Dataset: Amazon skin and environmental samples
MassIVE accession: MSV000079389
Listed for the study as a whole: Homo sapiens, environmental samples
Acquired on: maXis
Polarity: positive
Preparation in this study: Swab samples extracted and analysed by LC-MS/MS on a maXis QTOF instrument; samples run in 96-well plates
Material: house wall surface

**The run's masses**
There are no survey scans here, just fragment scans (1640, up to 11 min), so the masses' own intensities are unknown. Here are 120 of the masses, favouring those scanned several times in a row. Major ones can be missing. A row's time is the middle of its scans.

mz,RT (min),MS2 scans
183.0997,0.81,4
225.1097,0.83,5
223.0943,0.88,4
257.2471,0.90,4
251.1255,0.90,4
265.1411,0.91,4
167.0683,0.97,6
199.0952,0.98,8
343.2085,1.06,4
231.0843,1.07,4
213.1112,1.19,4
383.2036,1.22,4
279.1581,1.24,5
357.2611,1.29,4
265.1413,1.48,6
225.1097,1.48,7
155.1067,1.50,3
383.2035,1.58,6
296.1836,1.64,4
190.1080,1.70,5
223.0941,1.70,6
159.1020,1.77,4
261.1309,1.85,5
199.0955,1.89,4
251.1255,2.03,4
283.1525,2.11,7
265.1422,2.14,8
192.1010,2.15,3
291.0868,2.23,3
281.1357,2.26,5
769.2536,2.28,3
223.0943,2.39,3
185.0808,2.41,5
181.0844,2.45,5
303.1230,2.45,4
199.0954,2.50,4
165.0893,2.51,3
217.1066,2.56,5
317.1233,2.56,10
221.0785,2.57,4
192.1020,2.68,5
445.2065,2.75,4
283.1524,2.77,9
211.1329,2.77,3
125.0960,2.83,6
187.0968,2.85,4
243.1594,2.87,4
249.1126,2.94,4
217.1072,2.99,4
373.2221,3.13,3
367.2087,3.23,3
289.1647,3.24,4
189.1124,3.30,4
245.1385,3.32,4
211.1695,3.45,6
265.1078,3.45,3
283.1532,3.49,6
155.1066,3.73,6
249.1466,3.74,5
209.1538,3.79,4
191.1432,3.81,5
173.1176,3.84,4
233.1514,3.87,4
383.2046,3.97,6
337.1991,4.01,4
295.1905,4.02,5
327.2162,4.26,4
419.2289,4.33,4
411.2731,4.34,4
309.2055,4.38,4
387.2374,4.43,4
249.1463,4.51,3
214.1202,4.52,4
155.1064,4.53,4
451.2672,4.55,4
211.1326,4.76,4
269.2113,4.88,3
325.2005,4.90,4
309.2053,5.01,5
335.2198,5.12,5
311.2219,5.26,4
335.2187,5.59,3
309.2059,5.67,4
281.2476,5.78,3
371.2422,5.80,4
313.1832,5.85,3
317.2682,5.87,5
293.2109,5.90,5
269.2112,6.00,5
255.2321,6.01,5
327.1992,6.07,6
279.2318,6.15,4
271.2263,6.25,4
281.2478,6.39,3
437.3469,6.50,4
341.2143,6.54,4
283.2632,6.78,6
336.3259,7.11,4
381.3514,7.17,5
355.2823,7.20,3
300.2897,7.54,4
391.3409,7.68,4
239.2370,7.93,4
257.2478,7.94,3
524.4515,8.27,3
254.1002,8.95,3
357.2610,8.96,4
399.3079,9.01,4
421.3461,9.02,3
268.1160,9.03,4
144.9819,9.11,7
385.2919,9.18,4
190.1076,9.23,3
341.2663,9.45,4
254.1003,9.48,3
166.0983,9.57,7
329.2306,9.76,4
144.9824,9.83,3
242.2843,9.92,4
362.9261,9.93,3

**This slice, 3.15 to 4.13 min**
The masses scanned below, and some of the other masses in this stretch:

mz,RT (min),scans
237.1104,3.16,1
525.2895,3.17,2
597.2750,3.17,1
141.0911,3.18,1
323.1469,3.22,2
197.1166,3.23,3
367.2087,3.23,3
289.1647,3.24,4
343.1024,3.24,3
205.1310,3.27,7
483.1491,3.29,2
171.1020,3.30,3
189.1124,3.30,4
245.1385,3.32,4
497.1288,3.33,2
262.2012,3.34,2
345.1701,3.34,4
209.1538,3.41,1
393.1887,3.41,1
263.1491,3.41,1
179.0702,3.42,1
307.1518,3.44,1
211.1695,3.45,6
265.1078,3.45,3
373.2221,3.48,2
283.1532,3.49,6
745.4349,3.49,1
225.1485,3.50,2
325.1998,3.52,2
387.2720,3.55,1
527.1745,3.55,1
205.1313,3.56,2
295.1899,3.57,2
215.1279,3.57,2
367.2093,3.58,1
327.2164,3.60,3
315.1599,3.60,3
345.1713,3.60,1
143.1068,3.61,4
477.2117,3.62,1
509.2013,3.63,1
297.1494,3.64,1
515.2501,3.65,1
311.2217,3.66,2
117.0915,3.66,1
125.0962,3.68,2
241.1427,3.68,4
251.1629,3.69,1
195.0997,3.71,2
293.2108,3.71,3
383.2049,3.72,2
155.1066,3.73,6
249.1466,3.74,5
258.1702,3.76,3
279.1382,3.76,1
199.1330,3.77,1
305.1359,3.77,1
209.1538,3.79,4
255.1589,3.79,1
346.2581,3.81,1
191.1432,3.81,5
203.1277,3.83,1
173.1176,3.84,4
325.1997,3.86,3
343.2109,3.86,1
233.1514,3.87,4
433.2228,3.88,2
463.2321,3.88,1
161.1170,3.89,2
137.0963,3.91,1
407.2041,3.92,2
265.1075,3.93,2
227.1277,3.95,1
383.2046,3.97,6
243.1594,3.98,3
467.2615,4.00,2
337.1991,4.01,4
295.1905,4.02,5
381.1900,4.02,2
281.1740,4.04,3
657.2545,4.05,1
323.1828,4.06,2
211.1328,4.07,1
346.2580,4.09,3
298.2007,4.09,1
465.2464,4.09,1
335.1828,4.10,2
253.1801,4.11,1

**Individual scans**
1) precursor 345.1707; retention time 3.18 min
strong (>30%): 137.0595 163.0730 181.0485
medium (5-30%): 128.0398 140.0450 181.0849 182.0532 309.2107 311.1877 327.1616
C20H25O5+; most likely C20H24O5 as [M+H]+. No structure assigned. Much of the strong signal is not assigned to this ion.

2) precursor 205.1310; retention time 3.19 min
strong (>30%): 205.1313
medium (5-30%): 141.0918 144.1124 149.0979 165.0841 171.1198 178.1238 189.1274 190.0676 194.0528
The ion is C10H18N2NaO+. Another ion of the same compound would help confirm this.

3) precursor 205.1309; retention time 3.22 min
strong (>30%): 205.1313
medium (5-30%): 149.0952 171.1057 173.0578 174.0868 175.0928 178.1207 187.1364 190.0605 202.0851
The ion is C10H18N2NaO+. Another ion of the same compound would help confirm this.

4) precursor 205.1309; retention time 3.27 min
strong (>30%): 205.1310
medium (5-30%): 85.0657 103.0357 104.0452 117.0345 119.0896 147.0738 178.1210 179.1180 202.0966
Ion formula probably C10H18N2NaO+. Another ion of the same compound would help confirm this.

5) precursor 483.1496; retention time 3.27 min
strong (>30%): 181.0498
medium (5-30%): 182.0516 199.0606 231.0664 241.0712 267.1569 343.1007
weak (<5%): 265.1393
Tentatively 4-Hydroxy-2-methoxyphenol 1-O-(6-O-syringoyl)glucoside, COc1cc(O)ccc1OC1OC(COC(=O)c2cc(OC)c(O)c(OC)c2)C(O)C(O)C1O or a related isomer (C22H26O12, [M+H]+). Estimated probability 0.50. Class: Tannins.
Assigned peaks: 181.0498 C9H9O4+; 199.0606 C9H11O5+; 231.0664 C13H11O4+; 241.0712 C11H13O6+; 343.1007 C15H19O9+
Chance of each structure for C22H26O12 [M+H]+: 4-Hydroxy-2-methoxyphenol 1-O-(6-O-syringoyl)glucoside, COc1cc(O)ccc1OC1OC(COC(=O)c2cc(OC)c(O)c(OC)c2)C(O)C(O)C1O, p=0.20; COc1cc(OC2OC(COC(=O)c3cc(OC)c(O)c(OC)c3)C(O)C(O)C2O)ccc1O, p=0.11; not listed, p=0.69

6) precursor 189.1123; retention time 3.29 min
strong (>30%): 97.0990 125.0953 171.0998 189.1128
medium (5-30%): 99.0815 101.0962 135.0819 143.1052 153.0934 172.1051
The ion is C9H17O4+. This scan alone may not settle the call.

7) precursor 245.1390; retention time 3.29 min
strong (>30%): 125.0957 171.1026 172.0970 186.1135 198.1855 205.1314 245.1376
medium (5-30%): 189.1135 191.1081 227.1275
The ion is C12H21O5+. This scan alone may not settle the call. Much of the strong signal is not assigned to this ion.

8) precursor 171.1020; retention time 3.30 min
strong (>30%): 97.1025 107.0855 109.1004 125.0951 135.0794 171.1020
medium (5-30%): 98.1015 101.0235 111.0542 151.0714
C9H15O3+; most likely C9H14O3 as [M+H]+. No structure assigned.

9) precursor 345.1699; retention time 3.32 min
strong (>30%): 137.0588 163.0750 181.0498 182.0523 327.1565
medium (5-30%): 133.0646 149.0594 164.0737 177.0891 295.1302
The ion is C20H25O5+.

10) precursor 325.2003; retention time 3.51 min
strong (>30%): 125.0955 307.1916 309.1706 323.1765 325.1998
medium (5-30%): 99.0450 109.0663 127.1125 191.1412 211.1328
Ion formula probably C18H29O5+.

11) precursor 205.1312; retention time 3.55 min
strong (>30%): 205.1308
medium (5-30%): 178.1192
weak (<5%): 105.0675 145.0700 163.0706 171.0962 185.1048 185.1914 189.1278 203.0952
The ion is C10H18N2NaO+. This scan alone may not settle the call.

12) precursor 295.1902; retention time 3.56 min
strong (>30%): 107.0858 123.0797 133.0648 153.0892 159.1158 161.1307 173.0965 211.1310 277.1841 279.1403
The ion is C17H27O4+. Much of the strong signal is not assigned to this ion.

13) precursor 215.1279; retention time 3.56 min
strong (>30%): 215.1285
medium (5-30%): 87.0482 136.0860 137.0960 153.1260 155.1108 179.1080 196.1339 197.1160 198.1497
The ion is C11H19O4+. This scan alone may not settle the call.

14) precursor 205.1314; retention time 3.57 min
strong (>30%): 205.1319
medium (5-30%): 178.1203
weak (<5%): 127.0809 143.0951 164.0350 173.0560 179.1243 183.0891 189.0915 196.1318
The ion is C10H18N2NaO+. This scan alone may not settle the call.

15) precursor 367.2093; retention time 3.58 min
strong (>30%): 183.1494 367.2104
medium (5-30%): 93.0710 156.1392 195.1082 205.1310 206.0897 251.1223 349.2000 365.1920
By mass alone: 156.1392 C9H18NO+. No formula scored well. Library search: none.

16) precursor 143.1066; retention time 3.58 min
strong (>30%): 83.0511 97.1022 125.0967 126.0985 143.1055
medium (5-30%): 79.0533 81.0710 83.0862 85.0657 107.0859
C8H15O2+; most likely C8H14O2 as [M+H]+. No structure assigned. This scan alone may not settle the call. Estimated probability 0.74.
Assigned peaks: 79.0533 C6H7+; 83.0862 C6H11+ loss of C2H4O2; 85.0657 C5H9O+ loss of C3H6O; 97.1022 C7H13+ loss of CH2O2; 107.0859 C8H11+ loss of 2 H2O; 125.0967 C8H13O+ loss of H2O; 143.1055 precursor

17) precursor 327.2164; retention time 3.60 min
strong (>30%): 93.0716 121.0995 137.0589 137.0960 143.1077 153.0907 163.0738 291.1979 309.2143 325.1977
Ion formula probably C18H31O5+. This scan alone may not settle the call.

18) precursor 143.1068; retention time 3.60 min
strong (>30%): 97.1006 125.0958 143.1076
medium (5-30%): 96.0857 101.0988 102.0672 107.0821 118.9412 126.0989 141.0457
C8H15O2+; most likely C8H14O2 as [M+H]+. No structure assigned. Estimated probability 0.92. Class: Lactones. This scan alone may not settle the call.
Assigned peaks: 97.1006 C7H13+ loss of CH2O2; 125.0958 C8H13O+ loss of H2O; 143.1076 precursor
Chance of each structure for C8H14O2 [M+H]+: CCCC1CCCC(=O)O1, p=0.34; gamma-Octanolactone, CCCCC1CCC(=O)O1, p=0.11; not listed, p=0.55

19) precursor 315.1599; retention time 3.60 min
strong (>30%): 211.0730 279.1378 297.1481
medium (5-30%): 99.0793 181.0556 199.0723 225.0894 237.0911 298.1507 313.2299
C19H23O4+; most likely C19H22O4 as [M+H]+. No structure assigned.

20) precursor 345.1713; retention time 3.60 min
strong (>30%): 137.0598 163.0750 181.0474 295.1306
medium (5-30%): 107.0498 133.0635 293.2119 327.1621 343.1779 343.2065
The ion is C20H25O5+.

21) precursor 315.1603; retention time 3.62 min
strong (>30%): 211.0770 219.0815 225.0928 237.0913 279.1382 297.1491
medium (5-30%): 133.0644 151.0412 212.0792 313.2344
C19H23O4+; most likely C19H22O4 as [M+H]+. No structure assigned.

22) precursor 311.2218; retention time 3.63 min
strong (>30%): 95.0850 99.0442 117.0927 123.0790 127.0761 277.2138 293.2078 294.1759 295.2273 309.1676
The ion is C18H31O4+. This scan alone may not settle the call.

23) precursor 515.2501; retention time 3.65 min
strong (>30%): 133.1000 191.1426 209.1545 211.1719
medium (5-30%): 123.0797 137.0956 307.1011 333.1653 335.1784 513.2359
Ion formula probably C25H39O11+.

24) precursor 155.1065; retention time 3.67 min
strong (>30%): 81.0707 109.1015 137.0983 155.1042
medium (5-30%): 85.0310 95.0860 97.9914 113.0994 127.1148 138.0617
The ion is C9H15O2+.

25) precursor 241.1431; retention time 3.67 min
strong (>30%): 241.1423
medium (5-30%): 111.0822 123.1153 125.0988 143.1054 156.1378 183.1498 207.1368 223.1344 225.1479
Ion formula probably C13H21O4+. Much of the strong signal is not assigned to this ion.

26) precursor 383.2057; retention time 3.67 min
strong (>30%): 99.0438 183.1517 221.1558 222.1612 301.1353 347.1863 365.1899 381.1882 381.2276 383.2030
Ion formula probably C18H32NaO7+. This spectrum alone may not be enough to confirm it.

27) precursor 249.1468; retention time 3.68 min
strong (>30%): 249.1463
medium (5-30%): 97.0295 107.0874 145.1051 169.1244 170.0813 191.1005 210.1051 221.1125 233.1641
Ion formula probably C13H22NaO3+. Much of the strong signal is not assigned to this ion.

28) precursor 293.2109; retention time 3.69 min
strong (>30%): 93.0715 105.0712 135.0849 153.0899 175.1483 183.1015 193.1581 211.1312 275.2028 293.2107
No formula scored well. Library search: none.

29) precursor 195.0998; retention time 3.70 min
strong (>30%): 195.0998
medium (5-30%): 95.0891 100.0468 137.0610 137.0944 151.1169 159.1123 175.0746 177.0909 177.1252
Ion formula probably C9H16NaO3+. This scan alone may not settle the call.

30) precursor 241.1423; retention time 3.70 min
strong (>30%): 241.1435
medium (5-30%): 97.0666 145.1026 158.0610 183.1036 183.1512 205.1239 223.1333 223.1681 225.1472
Ion formula probably C13H21O4+. This scan alone may not settle the call. Much of the strong signal is not assigned to this ion.

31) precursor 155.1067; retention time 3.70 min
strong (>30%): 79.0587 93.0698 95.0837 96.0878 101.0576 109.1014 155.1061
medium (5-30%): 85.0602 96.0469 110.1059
The ion is C9H15O2+.

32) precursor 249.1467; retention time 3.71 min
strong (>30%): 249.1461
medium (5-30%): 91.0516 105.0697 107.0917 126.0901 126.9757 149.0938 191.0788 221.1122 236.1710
Ion formula probably C13H22NaO3+. This scan alone may not settle the call.

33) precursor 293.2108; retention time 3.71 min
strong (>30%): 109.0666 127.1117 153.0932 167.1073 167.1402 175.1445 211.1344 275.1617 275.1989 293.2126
The ion is C18H29O3+. This scan alone may not settle the call.

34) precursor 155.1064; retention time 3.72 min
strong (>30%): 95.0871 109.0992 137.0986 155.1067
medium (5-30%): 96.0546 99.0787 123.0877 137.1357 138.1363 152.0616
The ion is C9H15O2+.

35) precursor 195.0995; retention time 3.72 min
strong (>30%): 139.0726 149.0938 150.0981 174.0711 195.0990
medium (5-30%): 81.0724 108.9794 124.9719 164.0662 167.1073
Ion formula probably C9H16NaO3+. Much of the strong signal is not assigned to this ion.

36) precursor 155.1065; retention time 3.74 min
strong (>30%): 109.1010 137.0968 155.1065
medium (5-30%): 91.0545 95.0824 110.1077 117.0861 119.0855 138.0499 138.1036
The ion is C9H15O2+.

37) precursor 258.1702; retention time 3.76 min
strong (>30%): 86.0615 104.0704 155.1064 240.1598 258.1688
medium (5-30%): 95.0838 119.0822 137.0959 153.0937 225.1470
C13H24NO4+; most likely C13H23NO4 as [M+H]+. No structure assigned. Estimated probability 0.81.
Assigned peaks: 104.0704 C4H10NO2+; 137.0959 C9H13O+; 155.1064 C9H15O2+; 240.1598 C13H22NO3+ loss of H2O; 258.1688 precursor

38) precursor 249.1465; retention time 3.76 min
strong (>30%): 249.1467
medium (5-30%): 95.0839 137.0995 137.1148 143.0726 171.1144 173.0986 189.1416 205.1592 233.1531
Ion formula probably C13H22NaO3+. This scan alone may not settle the call.

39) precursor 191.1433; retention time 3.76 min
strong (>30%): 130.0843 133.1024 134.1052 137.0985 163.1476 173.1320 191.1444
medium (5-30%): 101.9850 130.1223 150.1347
Ion formula probably C13H19O+. Much of the strong signal is not assigned to this ion.

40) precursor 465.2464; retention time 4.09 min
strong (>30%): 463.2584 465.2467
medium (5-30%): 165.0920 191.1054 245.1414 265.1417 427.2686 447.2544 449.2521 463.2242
By mass alone: 165.0920 C10H13O2+. No formula scored well. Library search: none.

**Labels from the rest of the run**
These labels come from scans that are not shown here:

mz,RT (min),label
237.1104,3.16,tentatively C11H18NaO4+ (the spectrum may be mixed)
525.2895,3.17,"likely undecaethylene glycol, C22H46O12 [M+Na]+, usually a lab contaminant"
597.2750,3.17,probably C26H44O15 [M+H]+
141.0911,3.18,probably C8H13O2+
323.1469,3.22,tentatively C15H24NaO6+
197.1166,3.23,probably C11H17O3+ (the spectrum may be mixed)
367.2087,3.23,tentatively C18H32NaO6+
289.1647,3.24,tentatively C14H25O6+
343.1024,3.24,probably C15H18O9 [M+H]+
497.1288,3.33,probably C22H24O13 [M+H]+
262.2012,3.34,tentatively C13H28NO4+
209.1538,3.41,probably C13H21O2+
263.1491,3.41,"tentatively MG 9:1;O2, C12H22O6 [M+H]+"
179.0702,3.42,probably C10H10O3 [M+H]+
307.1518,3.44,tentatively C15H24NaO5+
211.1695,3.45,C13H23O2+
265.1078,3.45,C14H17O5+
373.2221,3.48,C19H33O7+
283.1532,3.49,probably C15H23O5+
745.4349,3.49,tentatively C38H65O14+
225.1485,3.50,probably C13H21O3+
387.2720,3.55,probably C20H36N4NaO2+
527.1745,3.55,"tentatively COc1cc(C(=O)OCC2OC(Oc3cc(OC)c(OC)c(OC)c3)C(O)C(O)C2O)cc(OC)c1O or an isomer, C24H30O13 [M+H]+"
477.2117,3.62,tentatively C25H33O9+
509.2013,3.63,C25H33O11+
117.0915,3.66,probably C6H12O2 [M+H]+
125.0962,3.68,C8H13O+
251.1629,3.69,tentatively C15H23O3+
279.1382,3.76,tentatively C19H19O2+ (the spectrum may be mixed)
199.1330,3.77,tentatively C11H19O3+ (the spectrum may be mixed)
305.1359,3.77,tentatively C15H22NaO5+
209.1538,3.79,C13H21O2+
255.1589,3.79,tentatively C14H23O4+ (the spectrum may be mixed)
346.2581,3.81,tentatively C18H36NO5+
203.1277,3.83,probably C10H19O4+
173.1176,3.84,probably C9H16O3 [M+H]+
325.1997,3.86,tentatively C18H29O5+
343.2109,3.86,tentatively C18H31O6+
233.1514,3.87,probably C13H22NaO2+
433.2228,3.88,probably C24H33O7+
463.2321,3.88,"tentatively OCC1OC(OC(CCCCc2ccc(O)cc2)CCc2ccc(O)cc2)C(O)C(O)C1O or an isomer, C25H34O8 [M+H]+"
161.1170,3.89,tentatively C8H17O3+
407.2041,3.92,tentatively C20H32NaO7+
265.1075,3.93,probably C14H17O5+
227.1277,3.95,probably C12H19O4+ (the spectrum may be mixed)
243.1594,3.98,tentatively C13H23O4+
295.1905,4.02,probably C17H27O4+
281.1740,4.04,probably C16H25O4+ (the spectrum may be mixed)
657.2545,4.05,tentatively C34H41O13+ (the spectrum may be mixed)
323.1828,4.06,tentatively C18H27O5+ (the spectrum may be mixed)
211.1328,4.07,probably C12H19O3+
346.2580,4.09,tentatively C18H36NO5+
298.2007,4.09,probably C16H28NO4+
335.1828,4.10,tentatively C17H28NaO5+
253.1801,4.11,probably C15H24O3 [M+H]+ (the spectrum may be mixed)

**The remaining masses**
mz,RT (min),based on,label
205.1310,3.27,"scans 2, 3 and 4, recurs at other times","probably C10H18N2NaO+ (perhaps background, or a peak's tail)"
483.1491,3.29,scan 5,"tentatively 4-Hydroxy-2-methoxyphenol 1-O-(6-O-syringoyl)glucoside or an isomer, C22H26O12 [M+H]+"
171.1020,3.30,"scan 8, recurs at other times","probably C9H14O3 [M+H]+ (perhaps background, or a peak's tail)"
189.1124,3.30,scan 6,probably C9H17O4+
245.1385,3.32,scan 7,probably C12H21O5+ (the spectrum may be mixed)
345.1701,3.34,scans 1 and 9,probably C20H24O5 [M+H]+ (the spectrum may be mixed)
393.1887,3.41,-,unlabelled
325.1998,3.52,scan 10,tentatively C18H29O5+
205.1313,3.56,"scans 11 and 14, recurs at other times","probably C10H18N2NaO+ (perhaps background, or a peak's tail)"
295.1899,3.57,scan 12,probably C17H27O4+ (the spectrum may be mixed)
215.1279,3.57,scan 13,probably C11H19O4+
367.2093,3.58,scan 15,unlabelled
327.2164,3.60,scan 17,tentatively C18H31O5+
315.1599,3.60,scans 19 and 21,probably C19H22O4 [M+H]+
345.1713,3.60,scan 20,probably C20H25O5+
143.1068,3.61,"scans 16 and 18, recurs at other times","probably C8H14O2 [M+H]+ (perhaps background, or a peak's tail)"
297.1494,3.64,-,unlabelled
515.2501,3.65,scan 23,tentatively C25H39O11+
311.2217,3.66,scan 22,probably C18H31O4+
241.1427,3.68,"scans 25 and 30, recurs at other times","tentatively C13H21O4+ (the spectrum may be mixed) (perhaps background, or a peak's tail)"
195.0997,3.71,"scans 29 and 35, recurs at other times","tentatively C9H16NaO3+ (perhaps background, or a peak's tail)"
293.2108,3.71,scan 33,probably C18H29O3+
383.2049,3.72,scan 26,tentatively C18H32NaO7+
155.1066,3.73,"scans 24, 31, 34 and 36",probably C9H15O2+
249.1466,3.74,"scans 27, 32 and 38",tentatively C13H22NaO3+ (the spectrum may be mixed)
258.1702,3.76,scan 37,probably C13H23NO4 [M+H]+
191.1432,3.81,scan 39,tentatively C13H19O+ (the spectrum may be mixed)
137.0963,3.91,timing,probably [M+H-2H2O]+ of the molecule that gives 173.1176 (C9H16O3)
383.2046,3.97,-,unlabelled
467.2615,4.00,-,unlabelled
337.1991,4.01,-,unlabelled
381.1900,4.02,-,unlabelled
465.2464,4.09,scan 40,unlabelled

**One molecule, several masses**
- At 3.84 min, 2 masses probably come from one molecule, C9H16O3: 173.1176 [M+H]+ and 137.0963 [M+H-2H2O]+.